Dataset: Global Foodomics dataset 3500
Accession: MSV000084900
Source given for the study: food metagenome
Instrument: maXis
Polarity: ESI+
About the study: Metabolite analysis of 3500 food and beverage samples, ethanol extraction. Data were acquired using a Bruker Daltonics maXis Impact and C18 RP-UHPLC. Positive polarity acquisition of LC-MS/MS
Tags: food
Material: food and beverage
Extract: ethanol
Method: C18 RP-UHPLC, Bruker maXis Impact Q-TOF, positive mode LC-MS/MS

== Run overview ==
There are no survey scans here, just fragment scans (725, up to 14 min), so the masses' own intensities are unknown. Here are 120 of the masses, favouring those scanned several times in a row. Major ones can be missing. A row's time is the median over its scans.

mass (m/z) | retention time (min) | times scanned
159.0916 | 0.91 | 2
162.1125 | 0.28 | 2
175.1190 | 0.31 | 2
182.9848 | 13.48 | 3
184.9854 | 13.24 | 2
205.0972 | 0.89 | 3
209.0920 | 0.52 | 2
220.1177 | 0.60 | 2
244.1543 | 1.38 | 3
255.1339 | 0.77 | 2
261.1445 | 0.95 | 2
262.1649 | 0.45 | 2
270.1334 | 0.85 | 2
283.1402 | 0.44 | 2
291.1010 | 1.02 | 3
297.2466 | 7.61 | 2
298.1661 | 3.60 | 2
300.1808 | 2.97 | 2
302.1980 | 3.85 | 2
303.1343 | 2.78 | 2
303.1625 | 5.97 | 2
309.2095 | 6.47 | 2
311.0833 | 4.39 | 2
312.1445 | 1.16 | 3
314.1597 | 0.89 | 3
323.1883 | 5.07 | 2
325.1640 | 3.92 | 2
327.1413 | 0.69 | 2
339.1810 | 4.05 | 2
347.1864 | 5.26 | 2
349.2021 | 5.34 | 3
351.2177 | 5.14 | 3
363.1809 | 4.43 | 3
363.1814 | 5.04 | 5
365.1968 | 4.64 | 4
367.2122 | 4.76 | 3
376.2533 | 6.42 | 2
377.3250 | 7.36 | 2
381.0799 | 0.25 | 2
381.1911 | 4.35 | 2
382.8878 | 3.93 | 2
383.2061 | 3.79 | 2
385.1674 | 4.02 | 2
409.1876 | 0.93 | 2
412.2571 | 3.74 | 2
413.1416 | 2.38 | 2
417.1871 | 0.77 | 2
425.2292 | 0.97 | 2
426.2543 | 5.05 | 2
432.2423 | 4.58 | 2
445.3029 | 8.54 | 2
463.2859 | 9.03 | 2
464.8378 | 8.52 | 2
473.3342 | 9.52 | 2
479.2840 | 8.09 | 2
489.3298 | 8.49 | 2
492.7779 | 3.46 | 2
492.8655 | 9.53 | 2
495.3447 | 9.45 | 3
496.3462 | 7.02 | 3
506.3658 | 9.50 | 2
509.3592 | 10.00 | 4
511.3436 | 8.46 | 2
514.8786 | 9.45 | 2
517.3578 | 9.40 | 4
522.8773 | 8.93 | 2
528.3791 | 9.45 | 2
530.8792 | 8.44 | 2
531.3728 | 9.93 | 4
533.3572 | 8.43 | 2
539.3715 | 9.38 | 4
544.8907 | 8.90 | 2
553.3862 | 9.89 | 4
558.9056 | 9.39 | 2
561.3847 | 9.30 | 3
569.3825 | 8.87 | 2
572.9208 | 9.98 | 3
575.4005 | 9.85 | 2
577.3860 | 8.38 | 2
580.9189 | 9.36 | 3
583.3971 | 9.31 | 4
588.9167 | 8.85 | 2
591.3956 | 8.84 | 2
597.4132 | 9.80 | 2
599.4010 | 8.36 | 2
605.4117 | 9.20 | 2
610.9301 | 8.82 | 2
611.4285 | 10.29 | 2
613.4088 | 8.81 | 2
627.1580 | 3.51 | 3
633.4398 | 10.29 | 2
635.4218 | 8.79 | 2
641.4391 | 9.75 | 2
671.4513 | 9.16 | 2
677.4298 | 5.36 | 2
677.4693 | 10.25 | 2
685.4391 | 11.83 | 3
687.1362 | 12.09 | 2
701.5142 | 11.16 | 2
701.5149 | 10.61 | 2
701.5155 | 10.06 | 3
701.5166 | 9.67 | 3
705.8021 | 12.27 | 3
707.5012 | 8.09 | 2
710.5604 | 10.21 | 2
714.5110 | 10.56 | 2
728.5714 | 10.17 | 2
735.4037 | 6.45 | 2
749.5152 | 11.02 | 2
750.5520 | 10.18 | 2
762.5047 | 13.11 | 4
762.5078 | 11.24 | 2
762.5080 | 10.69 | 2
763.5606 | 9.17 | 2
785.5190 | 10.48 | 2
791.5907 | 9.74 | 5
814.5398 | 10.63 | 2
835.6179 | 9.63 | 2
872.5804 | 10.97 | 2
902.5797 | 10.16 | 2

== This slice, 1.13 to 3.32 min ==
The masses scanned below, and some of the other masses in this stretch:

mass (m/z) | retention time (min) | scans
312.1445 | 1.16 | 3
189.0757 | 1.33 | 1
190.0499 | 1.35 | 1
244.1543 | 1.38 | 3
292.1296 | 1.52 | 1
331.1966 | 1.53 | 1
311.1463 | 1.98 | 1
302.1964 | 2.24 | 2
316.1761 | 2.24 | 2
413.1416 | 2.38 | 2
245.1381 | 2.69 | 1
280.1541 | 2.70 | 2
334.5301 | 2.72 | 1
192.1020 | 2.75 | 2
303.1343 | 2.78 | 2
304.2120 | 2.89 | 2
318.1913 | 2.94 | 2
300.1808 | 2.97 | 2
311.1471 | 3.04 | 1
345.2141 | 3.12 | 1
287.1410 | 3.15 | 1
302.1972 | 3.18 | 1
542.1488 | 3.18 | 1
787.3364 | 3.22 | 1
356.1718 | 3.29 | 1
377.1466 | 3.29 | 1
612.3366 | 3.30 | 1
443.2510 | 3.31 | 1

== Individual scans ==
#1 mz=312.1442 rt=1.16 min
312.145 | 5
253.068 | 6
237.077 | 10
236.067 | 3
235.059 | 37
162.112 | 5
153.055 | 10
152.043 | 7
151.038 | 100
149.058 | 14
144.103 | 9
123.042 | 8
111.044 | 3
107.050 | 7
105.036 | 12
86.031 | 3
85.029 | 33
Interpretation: Ion formula C15H22NO6+; adduct and structure open.
Peaks: 312.145 C15H22NO6+ (precursor); 235.059 C12H11O5+; 162.112 C7H16NO3+; 153.055 C8H9O3+; 151.038 C8H7O3+; 107.050 C7H7O+; 85.029 C4H5O2+

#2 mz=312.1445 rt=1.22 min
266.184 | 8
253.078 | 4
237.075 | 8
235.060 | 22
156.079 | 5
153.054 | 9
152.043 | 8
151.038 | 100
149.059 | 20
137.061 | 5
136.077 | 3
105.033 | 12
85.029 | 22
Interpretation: Ion formula C15H22NO6+; adduct and structure open.
Peaks: 237.075 C12H13O5+ (C3H9NO lost); 235.060 C12H11O5+; 153.054 C8H9O3+; 151.038 C8H7O3+; 149.059 C9H9O2+; 105.033 C7H5O+; 85.029 C4H5O2+

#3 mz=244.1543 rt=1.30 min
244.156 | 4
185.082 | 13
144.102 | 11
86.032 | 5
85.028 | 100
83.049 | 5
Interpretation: [M+H]+ of CAR 5:1, C12H21NO4 (rule-based lipid annotation).
Peaks: 244.156 C12H22NO4+ (precursor); 144.102 C7H14NO2+; 85.028 C4H5O2+; 83.049 C5H7O+

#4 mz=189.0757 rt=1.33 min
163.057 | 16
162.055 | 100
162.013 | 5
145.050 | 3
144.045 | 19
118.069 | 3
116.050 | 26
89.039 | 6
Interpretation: By mass alone: 116.050 C8H6N+. No confident formula. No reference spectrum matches.

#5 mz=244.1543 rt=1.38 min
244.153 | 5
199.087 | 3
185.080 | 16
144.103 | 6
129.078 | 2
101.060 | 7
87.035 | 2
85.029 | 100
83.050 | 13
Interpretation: C12H22NO4, seen as [M]+: CAR 5:1. (acylcarnitine).
Peaks: 244.153 C12H22NO4+ (precursor); 185.080 C9H13O4+ (C3H9N lost); 144.103 C7H14NO2+; 101.060 C5H9O2+; 85.029 C4H5O2+; 83.050 C5H7O+

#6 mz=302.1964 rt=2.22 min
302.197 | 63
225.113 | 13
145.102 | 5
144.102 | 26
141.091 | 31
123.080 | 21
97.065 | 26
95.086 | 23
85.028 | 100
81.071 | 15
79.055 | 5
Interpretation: CAR 8:1;O, C15H27NO5, [M+H]+; acylcarnitine by its class-specific fragments.
Peaks: 302.197 C15H28NO5+ (precursor); 144.102 C7H14NO2+; 141.091 C8H13O2+; 123.080 C8H11O+; 97.065 C6H9O+; 95.086 C7H11+; 85.028 C4H5O2+; 79.055 C6H7+

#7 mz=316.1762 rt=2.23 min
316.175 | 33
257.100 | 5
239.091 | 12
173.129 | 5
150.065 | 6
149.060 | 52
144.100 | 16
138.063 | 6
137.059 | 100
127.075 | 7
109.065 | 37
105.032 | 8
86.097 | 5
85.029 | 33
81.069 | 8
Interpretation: Ion formula C15H26NO6+; adduct and structure open. Likely class: Fatty Acyls.
Peaks: 316.175 C15H26NO6+ (precursor); 239.091 C12H15O5+; 149.060 C9H9O2+; 137.059 C8H9O2+; 127.075 C7H11O2+; 109.065 C7H9O+; 86.097 C5H12N+; 85.029 C4H5O2+; 81.069 C6H9+

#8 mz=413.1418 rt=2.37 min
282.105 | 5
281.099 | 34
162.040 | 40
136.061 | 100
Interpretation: Likely N6-Threonylcarbamoyladenosine, CC(O)C(NC(=O)Nc1ncnc2c1ncn2C1OC(CO)C(O)C1O)C(=O)O (C15H20N6O8, [M+H]+). Likely class: Purine nucleosides.
Ranked candidates for C15H20N6O8 [M+H]+: N6-Threonylcarbamoyladenosine, CC(O)C(NC(=O)Nc1ncnc2c1ncn2C1OC(CO)C(O)C1O)C(=O)O (0.76); other (0.24)
Peaks: 281.099 C10H13N6O4+

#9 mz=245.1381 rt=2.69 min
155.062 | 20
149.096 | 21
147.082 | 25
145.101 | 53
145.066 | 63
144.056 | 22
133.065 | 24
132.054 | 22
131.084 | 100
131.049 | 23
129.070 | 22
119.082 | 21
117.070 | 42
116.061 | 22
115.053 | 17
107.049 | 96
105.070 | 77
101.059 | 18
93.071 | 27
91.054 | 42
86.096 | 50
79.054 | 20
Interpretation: By mass alone: 86.096 C5H12N+, 79.054 C6H7+. Commonly read as 86.096 (leucine or isoleucine immonium), though other structures fit. No confident formula. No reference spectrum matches.

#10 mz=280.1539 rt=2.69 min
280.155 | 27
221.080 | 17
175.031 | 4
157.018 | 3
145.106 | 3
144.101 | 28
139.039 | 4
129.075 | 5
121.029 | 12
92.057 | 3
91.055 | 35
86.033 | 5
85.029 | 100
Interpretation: Ion formula C15H22NO4+; adduct and structure open. Likely class: Fatty Acyls.
Peaks: 280.155 C15H22NO4+ (precursor); 221.080 C12H13O4+ (C3H9N lost); 144.101 C7H14NO2+; 121.029 C7H5O2+; 91.055 C7H7+; 85.029 C4H5O2+

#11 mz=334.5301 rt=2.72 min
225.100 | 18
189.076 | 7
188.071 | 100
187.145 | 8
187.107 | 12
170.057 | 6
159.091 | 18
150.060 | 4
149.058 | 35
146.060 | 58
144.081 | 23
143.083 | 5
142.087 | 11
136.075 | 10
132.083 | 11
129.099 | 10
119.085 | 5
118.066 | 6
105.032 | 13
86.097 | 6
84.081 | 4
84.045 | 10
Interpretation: By mass alone: 86.097 C5H12N+, 84.045 C4H6NO+. No confident formula. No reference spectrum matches.

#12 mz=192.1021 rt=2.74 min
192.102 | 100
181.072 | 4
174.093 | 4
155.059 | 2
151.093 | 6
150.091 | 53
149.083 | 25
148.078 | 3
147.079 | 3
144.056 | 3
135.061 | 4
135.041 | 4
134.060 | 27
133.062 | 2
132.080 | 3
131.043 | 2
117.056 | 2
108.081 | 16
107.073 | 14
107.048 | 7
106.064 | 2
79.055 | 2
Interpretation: Ion formula C11H14NO2+; adduct and structure open. Likely class: Pyridines and derivatives.
Peaks: 192.102 C11H14NO2+ (precursor); 150.091 C9H12NO+ (C2H2O lost); 149.083 C9H11NO+•; 147.079 C10H11O+ (CH3NO lost); 134.060 C8H8NO+ (C3H6O lost); 132.080 C9H10N+ (C2H4O2 lost); 108.081 C7H10N+ (C4H4O2 lost); 107.073 C7H9N+•; 107.048 C7H7O+ (C4H7NO lost)

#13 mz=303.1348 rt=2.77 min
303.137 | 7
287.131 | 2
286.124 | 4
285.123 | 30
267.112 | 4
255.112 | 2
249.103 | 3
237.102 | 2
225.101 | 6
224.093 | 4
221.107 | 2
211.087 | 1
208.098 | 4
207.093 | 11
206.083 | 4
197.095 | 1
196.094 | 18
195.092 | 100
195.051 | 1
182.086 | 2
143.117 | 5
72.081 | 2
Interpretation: [M+H]+ of C16H18N2O4; best candidate, uncertain: Aspergillspin B, OCC(O)C(O)CC(O)c1nccc2c1[nH]c1ccccc12. Likely class: Harmala alkaloids.
Ranked candidates for C16H18N2O4 [M+H]+: Aspergillspin B, OCC(O)C(O)CC(O)c1nccc2c1[nH]c1ccccc12 (0.63); other (0.37)
Peaks: 303.137 C16H19N2O4+ (precursor); 285.123 C16H17N2O3+ (H2O lost); 224.093 C11H14NO4+ (C5H5N lost); 195.092 C13H11N2+

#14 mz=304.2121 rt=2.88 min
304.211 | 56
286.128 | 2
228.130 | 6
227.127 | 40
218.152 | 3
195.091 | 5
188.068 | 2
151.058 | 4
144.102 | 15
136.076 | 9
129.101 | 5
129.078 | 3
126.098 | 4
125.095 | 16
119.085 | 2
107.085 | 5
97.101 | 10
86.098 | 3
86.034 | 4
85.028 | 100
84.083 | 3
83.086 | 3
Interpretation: Lipid: CAR 8:0;O (C15H29NO5, [M+H]+).
Peaks: 304.211 C15H30NO5+ (precursor); 227.127 C12H19O4+; 144.102 C7H14NO2+; 136.076 C8H10NO+; 125.095 C8H13O+; 107.085 C8H11+; 97.101 C7H13+; 85.028 C4H5O2+

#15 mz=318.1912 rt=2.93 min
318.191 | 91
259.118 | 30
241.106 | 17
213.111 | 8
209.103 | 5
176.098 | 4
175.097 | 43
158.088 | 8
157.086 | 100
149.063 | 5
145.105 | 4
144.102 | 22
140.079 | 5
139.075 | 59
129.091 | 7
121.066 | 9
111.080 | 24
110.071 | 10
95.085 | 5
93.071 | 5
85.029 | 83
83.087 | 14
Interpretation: [M+H]+ of CAR 8:1;O2, C15H27NO6 (rule-based lipid annotation).
Peaks: 318.191 C15H28NO6+ (precursor); 259.118 C12H19O6+ (C3H9N lost); 241.106 C12H17O5+; 213.111 C11H17O4+; 175.097 C8H15O4+; 157.086 C8H13O3+; 144.102 C7H14NO2+; 139.075 C8H11O2+; 129.091 C7H13O2+; 111.080 C7H11O+; 95.085 C7H11+; 85.029 C4H5O2+

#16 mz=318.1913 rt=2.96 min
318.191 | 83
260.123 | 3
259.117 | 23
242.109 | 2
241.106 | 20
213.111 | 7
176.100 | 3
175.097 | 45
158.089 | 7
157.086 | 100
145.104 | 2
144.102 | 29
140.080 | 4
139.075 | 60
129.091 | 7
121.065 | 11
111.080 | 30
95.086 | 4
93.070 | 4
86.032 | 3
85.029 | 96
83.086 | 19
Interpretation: Tentatively the lipid CAR 8:1;O2 (C15H27NO6, [M+H]+).
Peaks: 318.191 C15H28NO6+ (precursor); 259.117 C12H19O6+ (C3H9N lost); 241.106 C12H17O5+; 213.111 C11H17O4+; 175.097 C8H15O4+; 157.086 C8H13O3+; 144.102 C7H14NO2+; 139.075 C8H11O2+; 129.091 C7H13O2+; 121.065 C8H9O+; 111.080 C7H11O+; 85.029 C4H5O2+; 83.086 C6H11+

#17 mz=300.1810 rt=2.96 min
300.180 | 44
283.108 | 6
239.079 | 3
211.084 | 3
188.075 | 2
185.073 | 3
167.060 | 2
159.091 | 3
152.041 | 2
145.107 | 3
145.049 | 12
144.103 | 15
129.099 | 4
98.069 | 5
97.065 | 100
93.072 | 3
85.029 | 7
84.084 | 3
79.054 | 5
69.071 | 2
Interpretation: Ion formula C15H26NO5+; adduct and structure open. This ion alone may not settle the call.
Peaks: 300.180 C15H26NO5+ (precursor); 145.049 C6H9O4+; 97.065 C6H9O+; 85.029 C4H5O2+; 79.054 C6H7+

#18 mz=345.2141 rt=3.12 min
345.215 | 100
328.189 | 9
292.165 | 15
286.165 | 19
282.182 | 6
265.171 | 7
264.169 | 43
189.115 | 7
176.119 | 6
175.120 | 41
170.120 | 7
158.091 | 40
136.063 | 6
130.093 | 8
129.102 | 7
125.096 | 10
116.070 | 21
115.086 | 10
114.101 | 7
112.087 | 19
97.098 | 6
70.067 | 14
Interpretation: Ion C15H29N4O5+, likely [M+H]+ of C15H28N4O5; structure open. Likely class: Carboxylic acids and derivatives.
Ranked candidates for C15H28N4O5 [M+H]+: N=C(N)NCCCC(NC(=O)CCCCCCCC(=O)O)C(=O)O (in silico) (0.21); other (0.79)
Peaks: 345.215 C15H29N4O5+ (precursor); 292.165 C15H22N3O3+ (2 H2O + NH3 lost); 286.165 C14H24NO5+ (CH5N3 lost); 282.182 C14H24N3O3+ (CH5NO2 lost); 264.169 C14H22N3O2+; 189.115 C12H15NO+•; 176.119 C10H14N3+; 136.063 C7H8N2O+•; 129.102 C6H13N2O+; 125.096 C8H13O+; 116.070 C5H10NO2+; 115.086 C5H11N2O+; 112.087 C5H10N3+

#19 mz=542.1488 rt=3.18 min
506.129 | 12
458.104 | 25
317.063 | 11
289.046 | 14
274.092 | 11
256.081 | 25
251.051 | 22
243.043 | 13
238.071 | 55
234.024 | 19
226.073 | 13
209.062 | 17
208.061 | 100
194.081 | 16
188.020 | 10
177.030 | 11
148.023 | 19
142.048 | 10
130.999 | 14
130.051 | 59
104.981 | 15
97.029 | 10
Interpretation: Mass differences fit 2 H2O to 506.129. By mass alone: 97.029 C5H5O2+. No confident formula. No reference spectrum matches.

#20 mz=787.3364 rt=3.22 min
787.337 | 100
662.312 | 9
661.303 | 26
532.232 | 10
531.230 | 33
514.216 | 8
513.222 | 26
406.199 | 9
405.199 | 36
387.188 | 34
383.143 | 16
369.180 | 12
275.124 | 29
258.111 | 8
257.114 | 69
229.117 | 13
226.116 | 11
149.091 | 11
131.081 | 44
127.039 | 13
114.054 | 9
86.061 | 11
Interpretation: Likely Basidiochrome, CC(=CC(=O)N(O)CCCC(N)C(=O)NC(CCCN(O)C(=O)C=C(C)CC(=O)O)C(=O)NC(CCCN(O)C(=O)C=C(C)CC(=O)O)C(=O)O)CC(=O)O or a close isomer (C33H50N6O16, [M+H]+). Likely class: Carboxylic acids and derivatives.
Peaks: 787.337 C33H51N6O16+ (precursor); 662.312 C29H48N3O14+; 513.222 C27H33N2O8+; 405.199 C16H29N4O8+; 387.188 C16H27N4O7+; 383.143 C29H19O+; 369.180 C21H25N2O4+; 258.111 C13H14N4O2+•; 229.117 C8H15N5O3+•; 131.081 C5H11N2O2+; 127.039 C6H7O3+; 114.054 C5H8NO2+

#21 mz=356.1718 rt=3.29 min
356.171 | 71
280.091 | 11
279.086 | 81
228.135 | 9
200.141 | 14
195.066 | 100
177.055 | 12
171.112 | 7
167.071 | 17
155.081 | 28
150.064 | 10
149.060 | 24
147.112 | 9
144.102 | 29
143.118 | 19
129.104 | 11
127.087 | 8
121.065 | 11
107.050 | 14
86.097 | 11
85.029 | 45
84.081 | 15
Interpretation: Tentative composition C17H26NO7+. This scan alone may not settle the call.
Peaks: 356.171 C17H26NO7+ (precursor); 279.086 C14H15O6+; 195.066 C10H11O4+; 177.055 C10H9O3+; 167.071 C9H11O3+; 149.060 C9H9O2+; 144.102 C7H14NO2+; 121.065 C8H9O+; 107.050 C7H7O+; 86.097 C5H12N+; 85.029 C4H5O2+; 84.081 C5H10N+

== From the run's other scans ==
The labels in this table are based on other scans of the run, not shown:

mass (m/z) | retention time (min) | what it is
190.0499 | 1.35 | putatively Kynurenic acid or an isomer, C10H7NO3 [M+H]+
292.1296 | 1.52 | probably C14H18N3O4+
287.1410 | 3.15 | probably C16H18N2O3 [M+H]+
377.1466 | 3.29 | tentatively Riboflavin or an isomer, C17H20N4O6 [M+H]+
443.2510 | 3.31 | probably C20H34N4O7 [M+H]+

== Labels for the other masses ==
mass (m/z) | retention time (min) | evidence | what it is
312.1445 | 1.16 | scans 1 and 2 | C15H22NO6+
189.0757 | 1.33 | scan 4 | unlabelled
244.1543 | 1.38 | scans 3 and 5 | CAR 5:1, C12H21NO4 [M+H]+
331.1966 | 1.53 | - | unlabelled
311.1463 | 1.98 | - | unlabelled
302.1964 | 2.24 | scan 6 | CAR 8:1;O, C15H27NO5 [M+H]+
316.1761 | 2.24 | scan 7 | C15H26NO6+
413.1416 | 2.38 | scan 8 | likely N6-Threonylcarbamoyladenosine, C15H20N6O8 [M+H]+
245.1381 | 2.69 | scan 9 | unlabelled
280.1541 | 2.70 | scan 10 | C15H22NO4+
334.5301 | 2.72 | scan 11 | unlabelled
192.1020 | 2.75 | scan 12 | C11H14NO2+
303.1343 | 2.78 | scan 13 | tentatively Aspergillspin B, C16H18N2O4 [M+H]+
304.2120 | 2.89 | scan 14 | CAR 8:0;O, C15H29NO5 [M+H]+
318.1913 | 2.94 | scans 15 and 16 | CAR 8:1;O2, C15H27NO6 [M+H]+
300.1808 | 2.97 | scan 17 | probably C15H26NO5+
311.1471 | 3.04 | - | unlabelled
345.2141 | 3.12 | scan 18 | probably C15H28N4O5 [M+H]+
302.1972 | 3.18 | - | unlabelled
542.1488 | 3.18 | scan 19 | unlabelled
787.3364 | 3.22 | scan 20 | likely Basidiochrome or an isomer, C33H50N6O16 [M+H]+
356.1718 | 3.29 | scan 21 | tentatively C17H26NO7+
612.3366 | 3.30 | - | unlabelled